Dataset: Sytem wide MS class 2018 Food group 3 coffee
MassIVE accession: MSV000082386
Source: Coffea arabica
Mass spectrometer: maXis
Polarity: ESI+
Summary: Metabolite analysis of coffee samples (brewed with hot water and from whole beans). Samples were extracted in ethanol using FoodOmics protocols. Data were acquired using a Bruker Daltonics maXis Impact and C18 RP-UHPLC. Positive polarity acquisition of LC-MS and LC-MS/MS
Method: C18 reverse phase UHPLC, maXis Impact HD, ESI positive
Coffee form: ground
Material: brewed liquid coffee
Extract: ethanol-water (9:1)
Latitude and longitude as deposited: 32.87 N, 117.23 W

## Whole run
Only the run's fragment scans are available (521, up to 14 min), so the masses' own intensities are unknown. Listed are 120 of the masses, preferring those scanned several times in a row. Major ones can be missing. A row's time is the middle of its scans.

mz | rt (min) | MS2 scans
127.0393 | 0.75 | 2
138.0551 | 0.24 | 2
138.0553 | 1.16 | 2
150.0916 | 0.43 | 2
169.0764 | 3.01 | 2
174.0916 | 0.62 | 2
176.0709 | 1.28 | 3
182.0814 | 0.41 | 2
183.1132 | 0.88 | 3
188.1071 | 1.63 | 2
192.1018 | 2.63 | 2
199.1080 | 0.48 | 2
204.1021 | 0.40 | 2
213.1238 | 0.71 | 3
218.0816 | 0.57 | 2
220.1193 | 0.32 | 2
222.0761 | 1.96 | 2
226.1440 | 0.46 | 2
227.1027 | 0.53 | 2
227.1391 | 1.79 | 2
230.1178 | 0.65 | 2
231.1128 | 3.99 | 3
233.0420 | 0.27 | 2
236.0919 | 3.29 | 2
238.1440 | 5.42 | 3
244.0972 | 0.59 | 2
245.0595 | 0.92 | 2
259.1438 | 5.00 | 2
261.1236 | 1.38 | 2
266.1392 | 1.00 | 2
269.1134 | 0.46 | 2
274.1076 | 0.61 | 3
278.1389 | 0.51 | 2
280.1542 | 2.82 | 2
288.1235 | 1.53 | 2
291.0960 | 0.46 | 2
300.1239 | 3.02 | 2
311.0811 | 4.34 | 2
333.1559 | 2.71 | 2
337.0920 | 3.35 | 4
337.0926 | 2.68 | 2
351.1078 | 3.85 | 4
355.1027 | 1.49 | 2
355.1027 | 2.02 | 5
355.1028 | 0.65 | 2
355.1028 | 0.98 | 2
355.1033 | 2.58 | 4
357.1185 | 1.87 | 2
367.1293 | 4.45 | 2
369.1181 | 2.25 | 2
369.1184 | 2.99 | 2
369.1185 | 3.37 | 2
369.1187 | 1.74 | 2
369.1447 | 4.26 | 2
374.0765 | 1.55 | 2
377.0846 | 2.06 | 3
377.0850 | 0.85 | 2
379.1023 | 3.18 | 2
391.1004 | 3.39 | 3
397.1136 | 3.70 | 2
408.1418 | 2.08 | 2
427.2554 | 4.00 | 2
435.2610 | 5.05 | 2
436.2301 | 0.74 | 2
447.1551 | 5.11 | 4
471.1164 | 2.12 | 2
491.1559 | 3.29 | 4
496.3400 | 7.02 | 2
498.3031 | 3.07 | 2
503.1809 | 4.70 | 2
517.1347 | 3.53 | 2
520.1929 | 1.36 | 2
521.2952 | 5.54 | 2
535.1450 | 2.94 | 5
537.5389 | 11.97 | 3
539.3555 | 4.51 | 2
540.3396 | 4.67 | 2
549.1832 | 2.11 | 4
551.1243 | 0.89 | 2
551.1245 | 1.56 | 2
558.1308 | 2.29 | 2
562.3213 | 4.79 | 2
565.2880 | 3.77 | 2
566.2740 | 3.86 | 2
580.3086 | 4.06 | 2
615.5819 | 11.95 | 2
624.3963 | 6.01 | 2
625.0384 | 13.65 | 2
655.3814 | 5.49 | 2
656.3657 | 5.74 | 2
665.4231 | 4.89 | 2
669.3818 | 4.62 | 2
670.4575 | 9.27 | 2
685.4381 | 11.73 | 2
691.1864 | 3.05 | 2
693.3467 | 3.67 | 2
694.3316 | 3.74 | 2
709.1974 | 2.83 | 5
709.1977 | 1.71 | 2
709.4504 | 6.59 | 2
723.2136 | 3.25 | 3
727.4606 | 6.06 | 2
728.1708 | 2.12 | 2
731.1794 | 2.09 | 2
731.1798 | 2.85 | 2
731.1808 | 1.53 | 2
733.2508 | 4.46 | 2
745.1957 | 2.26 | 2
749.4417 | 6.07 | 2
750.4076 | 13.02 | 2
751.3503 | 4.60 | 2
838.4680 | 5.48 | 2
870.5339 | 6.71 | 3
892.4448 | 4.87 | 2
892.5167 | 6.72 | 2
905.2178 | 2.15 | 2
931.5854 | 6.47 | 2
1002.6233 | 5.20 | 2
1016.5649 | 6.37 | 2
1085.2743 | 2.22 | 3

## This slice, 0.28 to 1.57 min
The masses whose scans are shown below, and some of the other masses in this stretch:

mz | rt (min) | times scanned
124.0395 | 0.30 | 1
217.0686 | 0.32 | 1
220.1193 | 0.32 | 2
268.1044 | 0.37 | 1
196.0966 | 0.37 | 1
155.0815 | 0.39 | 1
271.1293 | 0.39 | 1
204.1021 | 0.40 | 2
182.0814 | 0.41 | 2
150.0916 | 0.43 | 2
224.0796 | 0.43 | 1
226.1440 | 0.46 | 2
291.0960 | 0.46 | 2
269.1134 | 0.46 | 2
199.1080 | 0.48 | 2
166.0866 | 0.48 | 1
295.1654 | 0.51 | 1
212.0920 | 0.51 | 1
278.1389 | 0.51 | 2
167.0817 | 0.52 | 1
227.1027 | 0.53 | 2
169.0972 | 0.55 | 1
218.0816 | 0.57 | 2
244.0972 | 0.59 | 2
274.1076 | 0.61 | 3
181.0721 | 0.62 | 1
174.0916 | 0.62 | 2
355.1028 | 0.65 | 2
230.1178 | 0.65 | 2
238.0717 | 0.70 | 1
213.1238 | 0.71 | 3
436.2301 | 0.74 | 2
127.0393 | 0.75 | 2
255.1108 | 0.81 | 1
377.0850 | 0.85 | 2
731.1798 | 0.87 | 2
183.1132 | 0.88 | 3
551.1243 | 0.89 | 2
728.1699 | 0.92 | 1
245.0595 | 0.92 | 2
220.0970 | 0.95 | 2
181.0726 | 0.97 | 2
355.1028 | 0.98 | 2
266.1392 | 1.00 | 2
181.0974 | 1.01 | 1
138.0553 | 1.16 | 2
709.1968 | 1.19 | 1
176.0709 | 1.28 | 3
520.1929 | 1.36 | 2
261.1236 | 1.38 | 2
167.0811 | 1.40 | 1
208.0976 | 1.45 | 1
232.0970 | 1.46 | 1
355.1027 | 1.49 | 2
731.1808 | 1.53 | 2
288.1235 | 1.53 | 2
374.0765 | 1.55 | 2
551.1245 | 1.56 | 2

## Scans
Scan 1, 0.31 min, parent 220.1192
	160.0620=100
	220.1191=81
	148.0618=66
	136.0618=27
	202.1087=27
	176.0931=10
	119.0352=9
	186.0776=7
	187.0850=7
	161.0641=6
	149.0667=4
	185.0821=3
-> Likely Zeatin, CC(=CCNc1nc[nH]c2ncnc1-2)CO (C10H13N5O, [M+H]+). Estimated probability 0.71. Class: Imidazopyrimidines.
Peak formulas, by exact mass: 220.1191 precursor; 202.1087 C10H12N5+ loss of H2O; 186.0776 C9H8N5+; 176.0931 C8H10N5+ loss of C2H4O; 160.0620 C7H6N5+ loss of C3H8O; 148.0618 C6H6N5+ loss of C4H8O; 136.0618 C5H6N5+ protonated adenine; 119.0352 C5H3N4+ loss of C5H11NO
Structure candidates for C10H13N5O [M+H]+, most likely first: Zeatin, CC(=CCNc1nc[nH]c2ncnc1-2)CO, p=71%; CC1(C)OC1CNc1ncnc2nc[nH]c12 (in silico), p=3%; something else, p=26%

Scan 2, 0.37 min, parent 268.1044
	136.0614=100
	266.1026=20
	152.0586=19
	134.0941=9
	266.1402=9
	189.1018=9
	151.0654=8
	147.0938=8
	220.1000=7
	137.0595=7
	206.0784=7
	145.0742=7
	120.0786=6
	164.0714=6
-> Likely formula C10H13N5O4 ([M+H]+, ion C10H14N5O4+). Estimated probability 0.75.
Peak formulas, by exact mass: 152.0586 C7H8N2O2+•; 136.0614 C5H6N5+ loss of C5H8O4
Structure candidates for C10H13N5O4 [M+H]+, most likely first: Adenosine, Nc1ncnc2c1ncn2C1OC(CO)C(O)C1O, p=18%; 2-(hydroxymethyl)-5-(2-imino-1H-purin-9-yl)oxolane-3,4-diol, N=c1nc2c(c[nH]1)ncn2C1OC(CO)C(O)C1O, p=8%; something else, p=74%

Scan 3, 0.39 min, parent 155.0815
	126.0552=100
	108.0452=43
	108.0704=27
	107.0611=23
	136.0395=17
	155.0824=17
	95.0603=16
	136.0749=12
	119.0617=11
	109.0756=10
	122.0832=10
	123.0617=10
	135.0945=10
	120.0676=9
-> Ion formula probably C7H11N2O2+. This ion alone may not settle the call. Estimated probability 0.77.
Peak formulas, by exact mass: 155.0824 precursor; 126.0552 C6H8NO2+ loss of CH3N; 108.0452 C6H6NO+ loss of CH5NO; 107.0611 C6H7N2+ loss of CH4O2; 95.0603 C5H7N2+ loss of C2H4O2

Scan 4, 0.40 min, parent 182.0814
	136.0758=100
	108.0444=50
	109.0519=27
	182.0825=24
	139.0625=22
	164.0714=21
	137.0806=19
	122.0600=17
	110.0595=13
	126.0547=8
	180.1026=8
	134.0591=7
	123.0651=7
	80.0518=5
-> Likely formula C9H11NO3 ([M+H]+, ion C9H12NO3+). Estimated probability 0.93.
Peak formulas, by exact mass: 182.0825 precursor; 164.0714 C9H10NO2+ loss of H2O; 139.0625 C7H9NO2+•; 136.0758 C8H10NO+ loss of CH2O2; 126.0547 C6H8NO2+ loss of C3H4O; 122.0600 C7H8NO+ loss of C2H4O2; 110.0595 C6H8NO+ loss of C3H4O2; 109.0519 C6H7NO+•; 108.0444 C6H6NO+ loss of C3H6O2

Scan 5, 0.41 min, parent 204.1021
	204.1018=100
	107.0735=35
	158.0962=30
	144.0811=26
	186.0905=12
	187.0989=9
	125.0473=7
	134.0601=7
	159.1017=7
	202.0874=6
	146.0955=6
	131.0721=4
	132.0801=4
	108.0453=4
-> Ion formula C12H14NO2+; adduct and structure open. Estimated probability 0.99.
Peak formulas, by exact mass: 204.1018 precursor; 187.0989 C12H13NO+•; 158.0962 C11H12N+ loss of CH2O2; 144.0811 C10H10N+ loss of C2H4O2; 134.0601 C8H8NO+ loss of C4H6O; 132.0801 C9H10N+ loss of C3H4O2; 125.0473 C6H7NO2+•; 108.0453 C6H6NO+ loss of C6H8O; 107.0735 C7H9N+•
Structure candidates for C12H13NO2 [M+H]+, most likely first: Cc1ccc(Cc2ccc(CO)o2)cn1 (in silico), p=11%; something else, p=89%

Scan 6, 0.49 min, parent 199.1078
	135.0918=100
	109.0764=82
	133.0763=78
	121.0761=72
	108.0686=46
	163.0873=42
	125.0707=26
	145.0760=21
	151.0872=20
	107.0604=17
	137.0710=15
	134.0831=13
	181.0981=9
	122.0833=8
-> Likely formula C9H14N2O3 ([M+H]+, ion C9H15N2O3+). Estimated probability 1.00. Class: Diazines.
Peak formulas, by exact mass: 181.0981 C9H13N2O2+ loss of H2O; 163.0873 C9H11N2O+ loss of 2 H2O; 151.0872 C8H11N2O+ loss of CH4O2; 145.0760 C9H9N2+ loss of 3 H2O; 137.0710 C7H9N2O+ loss of C2H6O2; 135.0918 C8H11N2+ loss of CH2O2 + H2O; 134.0831 C8H10N2+•; 133.0763 C8H9N2+; 125.0707 C6H9N2O+ loss of C3H6O2; 121.0761 C7H9N2+ loss of C2H6O3; 109.0764 C6H9N2+ loss of C3H6O3; 108.0686 C6H8N2+•; 107.0604 C6H7N2+ loss of C3H8O3
Structure candidates for C9H14N2O3 [M+H]+, most likely first: 2-Methyl-3-(2',3',4'-trihydroxybutyl)pyrazine, Cc1nccnc1CC(O)C(O)CO, p=36%; 4-(6-methylpyrazin-2-yl)butane-1,2,3-triol, Cc1cncc(CC(O)C(O)CO)n1, p=17%; something else, p=47%

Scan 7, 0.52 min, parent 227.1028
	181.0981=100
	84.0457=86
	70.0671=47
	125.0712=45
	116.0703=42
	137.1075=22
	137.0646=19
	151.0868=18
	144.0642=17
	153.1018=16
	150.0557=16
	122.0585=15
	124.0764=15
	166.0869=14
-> Likely formula C10H14N2O4 ([M+H]+, ion C10H15N2O4+). Estimated probability 0.96. Class: Carboxylic acids and derivatives.
Peak formulas, by exact mass: 181.0981 C9H13N2O2+ loss of CH2O2; 166.0869 C9H12NO2+ loss of CH3NO2; 153.1018 C8H13N2O+ loss of C2H2O3; 151.0868 C8H11N2O+ loss of C2H4O3; 150.0557 C8H8NO2+ loss of C2H7NO2; 137.1075 C8H13N2+ loss of C2H2O4; 125.0712 C6H9N2O+ loss of C4H6O3; 124.0764 C7H10NO+ loss of C3H5NO3; 116.0703 C5H10NO2+ loss of C5H5NO2

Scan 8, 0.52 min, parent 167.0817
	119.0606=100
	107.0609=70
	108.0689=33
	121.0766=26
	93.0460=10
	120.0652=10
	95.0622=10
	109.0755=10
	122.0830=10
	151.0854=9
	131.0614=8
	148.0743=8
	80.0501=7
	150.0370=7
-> Likely formula C8H10N2O2 ([M+H]+, ion C8H11N2O2+). Estimated probability 0.78.
Peak formulas, by exact mass: 131.0614 C8H7N2+ loss of 2 H2O; 121.0766 C7H9N2+ loss of CH2O2; 119.0606 C7H7N2+ loss of CH4O2; 109.0755 C6H9N2+ loss of C2H2O2; 108.0689 C6H8N2+•; 107.0609 C6H7N2+ loss of C2H4O2; 80.0501 C5H6N+ loss of C3H5NO2
Structure candidates for C8H10N2O2 [M+H]+, most likely first: [(7S)-7,8-dihydro-5H-pyrano[3,4-b]pyrazin-7-yl]methanol, OCC1Cc2nccnc2CO1, p=25%; 5,7,8,9-tetrahydrooxepino[3,4-b]pyrazin-8-ol, OC1COCc2nccnc2C1, p=21%; something else, p=54%

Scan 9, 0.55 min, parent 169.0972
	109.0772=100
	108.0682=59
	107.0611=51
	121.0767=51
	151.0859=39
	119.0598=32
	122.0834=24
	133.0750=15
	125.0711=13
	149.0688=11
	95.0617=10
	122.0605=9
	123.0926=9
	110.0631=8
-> Ion formula probably C8H13N2O2+. This spectrum alone may not be enough to confirm it. Estimated probability 0.84.
Peak formulas, by exact mass: 151.0859 C8H11N2O+ loss of H2O; 125.0711 C6H9N2O+ loss of C2H4O; 123.0926 C7H11N2+ loss of CH2O2; 122.0834 C7H10N2+•; 122.0605 C7H8NO+ loss of CH5NO; 121.0767 C7H9N2+ loss of CH4O2; 119.0598 C7H7N2+; 109.0772 C6H9N2+ loss of C2H4O2; 108.0682 C6H8N2+•; 107.0611 C6H7N2+ loss of C2H6O2
Structure candidates for C8H12N2O2 [M+H]+, most likely first: 2-[3-(2-hydroxyethyl)pyrazin-2-yl]ethanol, OCCc1nccnc1CCO, p=23%; something else, p=77%

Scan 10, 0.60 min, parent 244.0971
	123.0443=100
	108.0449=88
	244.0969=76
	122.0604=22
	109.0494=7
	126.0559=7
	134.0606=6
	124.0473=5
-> Likely formula C14H13NO3 ([M+H]+, ion C14H14NO3+). Estimated probability 0.82.
Peak formulas, by exact mass: 244.0969 precursor; 134.0606 C8H8NO+ loss of C6H6O2; 126.0559 C6H8NO2+ loss of C8H6O; 123.0443 C7H7O2+ loss of C7H7NO; 122.0604 C7H8NO+ loss of C7H6O2; 108.0449 C6H6NO+ loss of C8H8O2

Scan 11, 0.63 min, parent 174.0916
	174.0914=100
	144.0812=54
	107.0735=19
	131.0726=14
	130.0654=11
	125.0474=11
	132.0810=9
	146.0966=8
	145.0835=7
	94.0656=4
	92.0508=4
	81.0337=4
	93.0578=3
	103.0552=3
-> Ion formula C11H12NO+; adduct and structure open. Estimated probability 0.99.
Peak formulas, by exact mass: 174.0914 precursor; 146.0966 C10H12N+ loss of CO; 144.0812 C10H10N+ loss of CH2O; 132.0810 C9H10N+ loss of C2H2O; 131.0726 C9H9N+•; 130.0654 C9H8N+ loss of C2H4O; 107.0735 C7H9N+•; 103.0552 C8H7+ loss of C3H5NO; 94.0656 C6H8N+ loss of C5H4O; 81.0337 C5H5O+ loss of C6H7N
Structure candidates, most likely first: C[n+]1cccc(Cc2ccco2)c1 as [M]+ (in silico), p=6%; 5-(furan-2-ylmethyl)-2-methylpyridine, Cc1ccc(Cc2ccco2)cn1 as [M+H]+, p=4%; something else, p=90%

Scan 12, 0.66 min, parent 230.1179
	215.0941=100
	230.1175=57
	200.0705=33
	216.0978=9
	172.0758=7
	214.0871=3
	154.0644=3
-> Likely formula C14H15NO2 ([M+H]+, ion C14H16NO2+). Estimated probability 0.98.
Peak formulas, by exact mass: 230.1175 precursor; 215.0941 C13H13NO2+•; 200.0705 C12H10NO2+ loss of C2H6; 172.0758 C11H10NO+ loss of C3H6O

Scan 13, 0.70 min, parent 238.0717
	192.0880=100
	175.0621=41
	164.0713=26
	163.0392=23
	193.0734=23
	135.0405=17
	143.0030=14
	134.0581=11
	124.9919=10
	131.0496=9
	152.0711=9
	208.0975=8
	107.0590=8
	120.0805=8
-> Ion formula C11H12NO5+; adduct and structure open. A better scan would help confirm this. Much of the strong signal is not assigned to this ion.

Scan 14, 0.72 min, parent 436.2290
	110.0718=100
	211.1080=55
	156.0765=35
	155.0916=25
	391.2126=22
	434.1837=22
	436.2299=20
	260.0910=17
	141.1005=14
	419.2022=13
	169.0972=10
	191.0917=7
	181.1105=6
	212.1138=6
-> Mass differences fit NH3 to 419.2022. Fragments with one fitting formula: 169.0972 C8H13N2O2+, 110.0718 C5H8N3+.

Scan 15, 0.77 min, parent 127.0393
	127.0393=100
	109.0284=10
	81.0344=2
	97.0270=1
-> Ion formula C6H7O3+; adduct and structure open. Estimated probability 1.00.
Peak formulas, by exact mass: 127.0393 precursor; 109.0284 C6H5O2+ loss of H2O; 81.0344 C5H5O+ loss of CH2O2

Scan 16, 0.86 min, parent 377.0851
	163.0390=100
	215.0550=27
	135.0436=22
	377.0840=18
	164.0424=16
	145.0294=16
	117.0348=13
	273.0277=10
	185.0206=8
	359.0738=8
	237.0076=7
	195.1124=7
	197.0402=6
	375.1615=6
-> [M+Na]+ of C16H18O9; best candidate, uncertain: Chlorogenic Acid, O=C(C=Cc1ccc(O)c(O)c1)OC1CC(O)(C(=O)O)CC(O)C1O. Estimated probability 0.55.
Peak formulas, by exact mass: 377.0840 precursor; 359.0738 C16H16NaO8+ loss of H2O; 215.0550 C9H11O6+ loss of C7H7NaO3; 185.0206 C9H6NaO3+ loss of C7H12O6; 145.0294 C9H5O2+; 135.0436 C8H7O2+
Structure candidates for C16H18O9 [M+Na]+, most likely first: Chlorogenic Acid, O=C(C=Cc1ccc(O)c(O)c1)OC1CC(O)(C(=O)O)CC(O)C1O, p=55%; Cryptochlorogenic acid, O=C(C=Cc1ccc(O)c(O)c1)OC1C(O)CC(O)(C(=O)O)CC1O, p=13%; 1-Caffeoylquinic acid, O=C(C=Cc1ccc(O)c(O)c1)OC1(C(=O)O)CC(O)C(O)C(O)C1, p=5%; something else, p=27%

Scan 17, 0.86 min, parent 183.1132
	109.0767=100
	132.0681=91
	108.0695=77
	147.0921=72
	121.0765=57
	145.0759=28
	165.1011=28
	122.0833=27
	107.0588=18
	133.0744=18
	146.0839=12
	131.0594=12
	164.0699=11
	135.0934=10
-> Likely formula C9H14N2O2 ([M+H]+, ion C9H15N2O2+). Estimated probability 0.98. Class: Diazines.
Peak formulas, by exact mass: 147.0921 C9H11N2+ loss of 2 H2O; 146.0839 C9H10N2+•; 132.0681 C8H8N2+•; 122.0833 C7H10N2+•; 121.0765 C7H9N2+ loss of C2H6O2; 109.0767 C6H9N2+ loss of C3H6O2

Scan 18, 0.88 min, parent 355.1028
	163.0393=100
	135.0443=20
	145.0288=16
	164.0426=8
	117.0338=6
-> [M+H]+, C16H18O9, O=C(C=Cc1ccc(O)c(O)c1)OC1CC(O)(C(=O)O)CC(O)C1O, Chlorogenic Acid [level 2] Alternative with the same formula: Cryptochlorogenic acid (O=C(C=Cc1ccc(O)c(O)c1)OC1C(O)CC(O)(C(=O)O)CC1O). Compound class: Organooxygen compounds.
Peak formulas, by exact mass: 145.0288 C9H5O2+; 135.0443 C8H7O2+; 117.0338 C8H5O+

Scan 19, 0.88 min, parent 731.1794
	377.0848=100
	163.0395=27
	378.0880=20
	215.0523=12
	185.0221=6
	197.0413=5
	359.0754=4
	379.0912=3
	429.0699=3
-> Comes out with scan 16, and together they fit one molecule, C16H18O9, as [M+Na]+ there and [2M+Na]+ here. That would make the ion C32H36NaO18+.
Peak formulas, by exact mass: 377.0848 C16H18NaO9+; 359.0754 C16H16NaO8+; 215.0523 C7H12NaO6+; 185.0221 C9H6NaO3+

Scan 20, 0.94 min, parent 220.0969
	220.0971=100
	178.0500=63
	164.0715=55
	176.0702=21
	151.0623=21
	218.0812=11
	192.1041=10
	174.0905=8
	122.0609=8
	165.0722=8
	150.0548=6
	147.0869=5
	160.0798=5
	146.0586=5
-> Ion formula C12H14NO3+; adduct and structure open. Estimated probability 1.00.
Peak formulas, by exact mass: 220.0971 precursor; 178.0500 C9H8NO3+ loss of C3H6; 176.0702 C10H10NO2+ loss of C2H4O; 164.0715 C9H10NO2+ loss of C3H4O; 151.0623 C8H9NO2+•; 150.0548 C8H8NO2+ loss of C4H6O; 122.0609 C7H8NO+ loss of C5H6O2

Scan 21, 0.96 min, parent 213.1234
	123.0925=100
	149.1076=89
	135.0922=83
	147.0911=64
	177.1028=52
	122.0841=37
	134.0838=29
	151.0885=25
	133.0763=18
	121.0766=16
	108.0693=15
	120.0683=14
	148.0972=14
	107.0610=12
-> Likely formula C10H16N2O3 ([M+H]+, ion C10H17N2O3+). Estimated probability 0.98. Class: Diazines.
Peak formulas, by exact mass: 177.1028 C10H13N2O+ loss of 2 H2O; 149.1076 C9H13N2+ loss of CH2O2 + H2O; 147.0911 C9H11N2+; 135.0922 C8H11N2+ loss of C2H6O3; 134.0838 C8H10N2+•; 133.0763 C8H9N2+; 123.0925 C7H11N2+ loss of C3H6O3; 122.0841 C7H10N2+•; 121.0766 C7H9N2+ loss of C3H8O3; 120.0683 C7H8N2+•; 108.0693 C6H8N2+•; 107.0610 C6H7N2+ loss of C4H10O3
Structure candidates for C10H16N2O3 [M+H]+, most likely first: 4-(5,6-dimethylpyrazin-2-yl)butane-1,2,3-triol, Cc1ncc(CC(O)C(O)CO)nc1C, p=13%; Cc1cnc(C)c(CC(O)C(O)CO)n1 (in silico), p=6%; Cc1cnc(CC(O)C(O)CO)c(C)n1 (in silico), p=3%; something else, p=78%

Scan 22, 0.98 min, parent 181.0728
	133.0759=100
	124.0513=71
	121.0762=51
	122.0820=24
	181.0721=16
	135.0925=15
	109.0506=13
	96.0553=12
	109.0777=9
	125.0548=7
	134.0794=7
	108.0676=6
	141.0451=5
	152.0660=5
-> Fragments with one fitting formula: 133.0759 C8H9N2+, 109.0506 C4H5N4+, 96.0553 C4H6N3+.

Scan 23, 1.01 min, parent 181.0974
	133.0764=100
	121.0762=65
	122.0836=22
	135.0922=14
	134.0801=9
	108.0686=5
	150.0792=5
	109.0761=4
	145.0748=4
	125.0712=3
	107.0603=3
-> Ion formula C9H13N2O2+; adduct and structure open. Estimated probability 1.00.
Peak formulas, by exact mass: 135.0922 C8H11N2+ loss of CH2O2; 133.0764 C8H9N2+ loss of CH4O2; 122.0836 C7H10N2+•; 121.0762 C7H9N2+ loss of C2H4O2; 109.0761 C6H9N2+ loss of C3H4O2

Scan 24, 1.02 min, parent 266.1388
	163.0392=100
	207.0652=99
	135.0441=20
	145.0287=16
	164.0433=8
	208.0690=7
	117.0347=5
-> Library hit: Caffeoylcholine; C14H20NO4; [M]+; C[N+](C)(C)CCOC(=O)C=Cc1ccc(O)c(O)c1.
Peak formulas, by exact mass: 207.0652 C11H11O4+ loss of C3H9N; 145.0287 C9H5O2+; 135.0441 C8H7O2+ loss of C6H13NO2; 117.0347 C8H5O+ loss of C6H15NO3

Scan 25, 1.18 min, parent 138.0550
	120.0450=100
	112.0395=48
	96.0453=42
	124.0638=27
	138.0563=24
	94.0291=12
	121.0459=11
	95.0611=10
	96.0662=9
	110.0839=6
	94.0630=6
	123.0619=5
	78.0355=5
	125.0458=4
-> Ion formula C7H8NO2+; adduct and structure open. Estimated probability 1.00.
Peak formulas, by exact mass: 138.0563 precursor; 120.0450 C7H6NO+ loss of H2O; 112.0395 C5H6NO2+ loss of C2H2; 96.0453 C5H6NO+ loss of C2H2O; 94.0291 C5H4NO+ loss of C2H4O

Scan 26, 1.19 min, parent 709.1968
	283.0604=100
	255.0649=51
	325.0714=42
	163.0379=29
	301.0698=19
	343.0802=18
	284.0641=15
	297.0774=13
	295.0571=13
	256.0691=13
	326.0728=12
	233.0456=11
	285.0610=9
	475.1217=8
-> Ion formula C32H37O18+; adduct and structure open. Estimated probability 0.92.
Peak formulas, by exact mass: 325.0714 C18H13O6+; 285.0610 C12H13O8+; 283.0604 C16H11O5+; 255.0649 C15H11O4+; 233.0456 C12H9O5+

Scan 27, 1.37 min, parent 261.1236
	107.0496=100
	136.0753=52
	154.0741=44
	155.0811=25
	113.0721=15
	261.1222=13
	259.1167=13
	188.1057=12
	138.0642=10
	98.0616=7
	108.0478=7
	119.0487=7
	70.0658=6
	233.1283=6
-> Likely cyclo(tyrosyl-prolyl), O=C1NC(Cc2ccc(O)cc2)C(=O)N2CCCC12 or a close isomer (C14H16N2O3, [M+H]+). Estimated probability 0.85. Class: Carboxylic acids and derivatives.
Peak formulas, by exact mass: 233.1283 C13H17N2O2+ loss of CO; 155.0811 C7H11N2O2+ loss of C7H6O; 154.0741 C7H10N2O2+•; 136.0753 C8H10NO+ loss of C6H7NO2; 119.0487 C8H7O+ loss of C6H10N2O2; 113.0721 C5H9N2O+ loss of C9H8O2; 107.0496 C7H7O+ loss of C7H10N2O2; 70.0658 C4H8N+ loss of C10H9NO3

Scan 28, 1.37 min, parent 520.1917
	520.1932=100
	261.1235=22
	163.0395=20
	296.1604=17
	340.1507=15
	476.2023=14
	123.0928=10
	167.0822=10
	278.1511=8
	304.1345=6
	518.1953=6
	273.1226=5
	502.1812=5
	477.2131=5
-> Formula C23H24F3N7O4 ([M+H]+), rings plus double bonds: 14. No structure assigned.
Peak formulas, by exact mass: 520.1932 precursor; 502.1812 C23H23F3N7O3+ loss of H2O; 476.2023 C22H25F3N7O2+ loss of CO2; 296.1604 C14H22N3O4+; 273.1226 C13H15N5O2+•; 261.1235 C14H17N2O3+

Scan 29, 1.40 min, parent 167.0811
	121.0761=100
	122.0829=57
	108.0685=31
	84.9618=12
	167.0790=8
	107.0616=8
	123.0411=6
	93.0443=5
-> Likely formula C8H10N2O2 ([M+H]+, ion C8H11N2O2+). Estimated probability 0.98.
Peak formulas, by exact mass: 121.0761 C7H9N2+ loss of CH2O2; 108.0685 C6H8N2+•; 93.0443 C5H5N2+ loss of C3H6O2

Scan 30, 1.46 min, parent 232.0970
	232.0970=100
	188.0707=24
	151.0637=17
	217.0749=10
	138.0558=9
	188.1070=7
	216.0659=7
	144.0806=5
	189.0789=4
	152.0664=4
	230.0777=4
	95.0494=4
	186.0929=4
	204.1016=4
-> Ion formula C13H14NO3+; adduct and structure open. Estimated probability 0.99.
Peak formulas, by exact mass: 232.0970 precursor; 216.0659 C12H10NO3+ loss of CH4; 204.1016 C12H14NO2+ loss of CO; 189.0789 C11H11NO2+•; 188.1070 C12H14NO+ loss of CO2; 188.0707 C11H10NO2+ loss of C2H4O; 151.0637 C8H9NO2+•; 144.0806 C10H10N+ loss of C3H4O3; 138.0558 C7H8NO2+ loss of C6H6O; 95.0494 C6H7O+ loss of C7H7NO2

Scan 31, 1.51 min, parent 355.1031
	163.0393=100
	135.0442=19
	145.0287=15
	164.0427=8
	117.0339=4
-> Putatively Chlorogenic Acid (C16H18O9, [M+H]+): c1cc(C=CC(=O)OC2CC(O)(C(=O)O)CC(O)C2O)cc(O)c1O Alternative with the same formula: Cryptochlorogenic acid (O=C(C=Cc1ccc(O)c(O)c1)OC1C(O)CC(O)(C(=O)O)CC1O). Class: Organic oxygen compounds > Organooxygen compounds.
Peak formulas, by exact mass: 145.0287 C9H5O2+; 135.0442 C8H7O2+; 117.0339 C8H5O+

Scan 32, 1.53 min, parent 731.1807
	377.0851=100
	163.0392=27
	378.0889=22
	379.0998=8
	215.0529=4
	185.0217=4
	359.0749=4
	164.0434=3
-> Comes out with scan 31, and the two masses fit one molecule, C16H18O9, as [M+H]+ there and [2M+Na]+ here. The ion is then C32H36NaO18+.
Peak formulas, by exact mass: 379.0998 C16H20NaO9+; 377.0851 C16H18NaO9+

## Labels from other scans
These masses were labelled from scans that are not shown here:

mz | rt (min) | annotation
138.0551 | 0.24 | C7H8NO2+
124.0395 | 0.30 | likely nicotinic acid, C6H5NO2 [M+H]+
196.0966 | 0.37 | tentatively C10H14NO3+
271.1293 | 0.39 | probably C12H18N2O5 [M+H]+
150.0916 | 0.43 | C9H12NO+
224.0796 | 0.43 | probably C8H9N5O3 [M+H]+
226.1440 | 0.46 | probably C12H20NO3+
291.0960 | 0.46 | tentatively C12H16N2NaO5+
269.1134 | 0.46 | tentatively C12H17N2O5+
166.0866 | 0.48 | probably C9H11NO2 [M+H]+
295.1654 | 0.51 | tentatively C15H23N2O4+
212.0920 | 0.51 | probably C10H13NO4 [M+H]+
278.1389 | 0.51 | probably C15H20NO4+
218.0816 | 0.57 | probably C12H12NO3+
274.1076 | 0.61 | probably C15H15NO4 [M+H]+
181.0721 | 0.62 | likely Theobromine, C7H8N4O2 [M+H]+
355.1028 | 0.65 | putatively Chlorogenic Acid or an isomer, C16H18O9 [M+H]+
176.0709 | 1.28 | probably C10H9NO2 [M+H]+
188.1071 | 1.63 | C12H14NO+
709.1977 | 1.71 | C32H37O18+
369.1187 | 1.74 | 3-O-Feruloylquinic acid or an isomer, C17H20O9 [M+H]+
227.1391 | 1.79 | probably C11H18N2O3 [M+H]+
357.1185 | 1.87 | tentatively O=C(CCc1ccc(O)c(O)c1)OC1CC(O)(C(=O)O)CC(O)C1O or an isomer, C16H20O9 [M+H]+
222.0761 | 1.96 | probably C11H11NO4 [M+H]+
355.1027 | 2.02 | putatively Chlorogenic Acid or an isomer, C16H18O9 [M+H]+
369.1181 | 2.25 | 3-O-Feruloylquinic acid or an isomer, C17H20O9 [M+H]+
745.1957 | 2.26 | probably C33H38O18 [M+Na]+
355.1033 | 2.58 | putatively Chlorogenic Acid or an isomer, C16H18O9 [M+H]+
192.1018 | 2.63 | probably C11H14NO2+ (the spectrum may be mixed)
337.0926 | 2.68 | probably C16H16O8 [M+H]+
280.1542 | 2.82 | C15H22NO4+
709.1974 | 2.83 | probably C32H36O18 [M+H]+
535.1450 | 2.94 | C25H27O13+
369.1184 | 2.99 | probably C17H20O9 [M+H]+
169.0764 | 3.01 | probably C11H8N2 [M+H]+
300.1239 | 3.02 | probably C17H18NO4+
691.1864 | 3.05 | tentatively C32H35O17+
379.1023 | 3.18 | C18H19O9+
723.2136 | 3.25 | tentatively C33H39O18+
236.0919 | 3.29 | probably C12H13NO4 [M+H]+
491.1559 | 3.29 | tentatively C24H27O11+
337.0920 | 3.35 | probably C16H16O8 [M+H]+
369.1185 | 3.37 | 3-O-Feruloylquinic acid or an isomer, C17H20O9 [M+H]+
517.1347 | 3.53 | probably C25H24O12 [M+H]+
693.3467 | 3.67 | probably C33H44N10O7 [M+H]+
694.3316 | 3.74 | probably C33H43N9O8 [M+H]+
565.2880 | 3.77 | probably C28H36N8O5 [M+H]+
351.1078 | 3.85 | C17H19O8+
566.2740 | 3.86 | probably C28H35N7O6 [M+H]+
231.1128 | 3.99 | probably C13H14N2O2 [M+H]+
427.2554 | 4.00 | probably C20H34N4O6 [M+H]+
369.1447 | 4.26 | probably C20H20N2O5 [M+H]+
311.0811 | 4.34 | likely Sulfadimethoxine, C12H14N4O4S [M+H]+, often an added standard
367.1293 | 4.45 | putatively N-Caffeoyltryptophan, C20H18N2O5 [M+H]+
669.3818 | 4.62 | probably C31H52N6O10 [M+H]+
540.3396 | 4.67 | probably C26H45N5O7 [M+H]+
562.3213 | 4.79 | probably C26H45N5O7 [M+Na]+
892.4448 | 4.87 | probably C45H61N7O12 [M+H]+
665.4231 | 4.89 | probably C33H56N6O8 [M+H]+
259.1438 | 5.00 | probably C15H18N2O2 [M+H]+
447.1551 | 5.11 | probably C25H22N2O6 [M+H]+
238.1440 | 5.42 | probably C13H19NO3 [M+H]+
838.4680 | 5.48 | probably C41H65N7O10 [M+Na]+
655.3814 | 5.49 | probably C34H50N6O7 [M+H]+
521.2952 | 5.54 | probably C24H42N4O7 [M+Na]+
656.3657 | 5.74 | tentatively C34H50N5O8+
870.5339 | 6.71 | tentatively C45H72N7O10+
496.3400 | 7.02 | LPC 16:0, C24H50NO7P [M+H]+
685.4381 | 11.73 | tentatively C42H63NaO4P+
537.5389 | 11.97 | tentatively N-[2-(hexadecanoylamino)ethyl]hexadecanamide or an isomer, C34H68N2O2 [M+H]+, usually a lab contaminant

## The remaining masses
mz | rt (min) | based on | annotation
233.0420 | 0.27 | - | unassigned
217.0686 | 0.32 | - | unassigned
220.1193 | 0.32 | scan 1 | likely Zeatin, C10H13N5O [M+H]+
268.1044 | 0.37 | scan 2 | probably C10H13N5O4 [M+H]+
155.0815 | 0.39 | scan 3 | tentatively C7H11N2O2+
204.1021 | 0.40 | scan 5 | C12H14NO2+
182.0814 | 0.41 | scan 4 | probably C9H11NO3 [M+H]+
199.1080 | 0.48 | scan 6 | probably C9H14N2O3 [M+H]+
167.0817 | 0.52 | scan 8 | probably C8H10N2O2 [M+H]+
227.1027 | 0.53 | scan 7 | probably C10H14N2O4 [M+H]+
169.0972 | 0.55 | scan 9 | tentatively C8H13N2O2+
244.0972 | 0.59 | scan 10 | probably C14H13NO3 [M+H]+
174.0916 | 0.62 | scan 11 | C11H12NO+
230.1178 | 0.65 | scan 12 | probably C14H15NO2 [M+H]+
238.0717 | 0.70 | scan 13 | probably C11H12NO5+ (the spectrum may be mixed)
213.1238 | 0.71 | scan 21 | probably C10H16N2O3 [M+H]+
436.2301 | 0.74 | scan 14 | unassigned
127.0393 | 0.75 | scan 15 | C6H7O3+
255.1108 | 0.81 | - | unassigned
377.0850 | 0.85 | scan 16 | tentatively Chlorogenic Acid, C16H18O9 [M+Na]+
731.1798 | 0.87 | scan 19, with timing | probably [2M+Na]+ of the molecule that gives 377.0850 (tentatively Chlorogenic Acid)
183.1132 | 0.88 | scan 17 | probably C9H14N2O2 [M+H]+
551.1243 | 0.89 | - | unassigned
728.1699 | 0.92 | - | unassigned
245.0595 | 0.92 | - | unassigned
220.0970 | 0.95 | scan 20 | C12H14NO3+
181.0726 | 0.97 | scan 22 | unassigned
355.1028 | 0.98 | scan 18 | putatively Chlorogenic Acid or an isomer, C16H18O9 [M+H]+
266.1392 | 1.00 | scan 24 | putatively Caffeoylcholine, C14H20NO4 [M]+
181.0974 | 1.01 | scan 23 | C9H13N2O2+
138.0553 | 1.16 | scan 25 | C7H8NO2+
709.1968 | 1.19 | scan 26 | C32H37O18+
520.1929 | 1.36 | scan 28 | probably C23H24F3N7O4 [M+H]+
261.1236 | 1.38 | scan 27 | likely cyclo(tyrosyl-prolyl) or an isomer, C14H16N2O3 [M+H]+
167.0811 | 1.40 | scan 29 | probably C8H10N2O2 [M+H]+
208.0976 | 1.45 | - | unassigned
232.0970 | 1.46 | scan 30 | C13H14NO3+
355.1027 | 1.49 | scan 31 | putatively Chlorogenic Acid or an isomer, C16H18O9 [M+H]+
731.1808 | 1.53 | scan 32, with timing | probably [2M+Na]+ of the molecule that gives 355.1027 (putatively Chlorogenic Acid or an isomer)
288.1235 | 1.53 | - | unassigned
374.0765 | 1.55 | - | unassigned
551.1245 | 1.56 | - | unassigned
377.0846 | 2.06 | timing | probably [M+Na]+ of the molecule that gives 355.1027 (putatively Chlorogenic Acid or an isomer)
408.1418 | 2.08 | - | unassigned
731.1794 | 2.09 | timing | probably [2M+Na]+ of the molecule that gives 355.1027 (putatively Chlorogenic Acid or an isomer)
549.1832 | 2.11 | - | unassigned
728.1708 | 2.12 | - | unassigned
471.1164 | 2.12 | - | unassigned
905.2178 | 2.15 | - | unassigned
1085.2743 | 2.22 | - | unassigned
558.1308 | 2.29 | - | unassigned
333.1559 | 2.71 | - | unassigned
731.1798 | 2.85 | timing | probably [M+Na]+ of the molecule that gives 709.1974 (C32H36O18)
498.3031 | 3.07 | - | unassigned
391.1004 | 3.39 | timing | probably [M+Na]+ of the molecule that gives 369.1185 (3-O-Feruloylquinic acid or an isomer)
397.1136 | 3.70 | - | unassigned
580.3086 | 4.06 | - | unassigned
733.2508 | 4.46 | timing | probably [2M+H]+ of the molecule that gives 367.1293 (putatively N-Caffeoyltryptophan)
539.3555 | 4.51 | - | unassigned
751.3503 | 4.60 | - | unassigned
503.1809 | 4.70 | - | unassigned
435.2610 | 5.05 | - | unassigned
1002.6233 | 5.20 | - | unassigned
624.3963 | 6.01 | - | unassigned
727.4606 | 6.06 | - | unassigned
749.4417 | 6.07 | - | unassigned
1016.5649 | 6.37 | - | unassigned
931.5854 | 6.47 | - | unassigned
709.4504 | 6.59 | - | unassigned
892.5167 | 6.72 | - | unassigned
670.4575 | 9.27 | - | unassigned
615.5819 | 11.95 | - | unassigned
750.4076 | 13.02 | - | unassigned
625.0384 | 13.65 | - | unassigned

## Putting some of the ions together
- At 0.85 min, 2 masses probably come from one molecule, tentatively Chlorogenic Acid (C16H18O9): 377.0850 [M+Na]+ and 731.1798 [2M+Na]+.
- At 1.49 min, 2 masses probably come from one molecule, putatively Chlorogenic Acid or an isomer (C16H18O9): 355.1027 [M+H]+ and 731.1808 [2M+Na]+.
- At 2.02 min, 3 masses probably come from one molecule, putatively Chlorogenic Acid or an isomer (C16H18O9): 355.1027 [M+H]+, 377.0846 [M+Na]+ and 731.1794 [2M+Na]+.
- At 2.83 min, 2 masses probably come from one molecule, C32H36O18: 709.1974 [M+H]+ and 731.1798 [M+Na]+.
- At 3.37 min, 2 masses probably come from one molecule, 3-O-Feruloylquinic acid or an isomer (C17H20O9): 369.1185 [M+H]+ and 391.1004 [M+Na]+.
- At 4.45 min, 2 masses probably come from one molecule, putatively N-Caffeoyltryptophan (C20H18N2O5): 367.1293 [M+H]+ and 733.2508 [2M+H]+.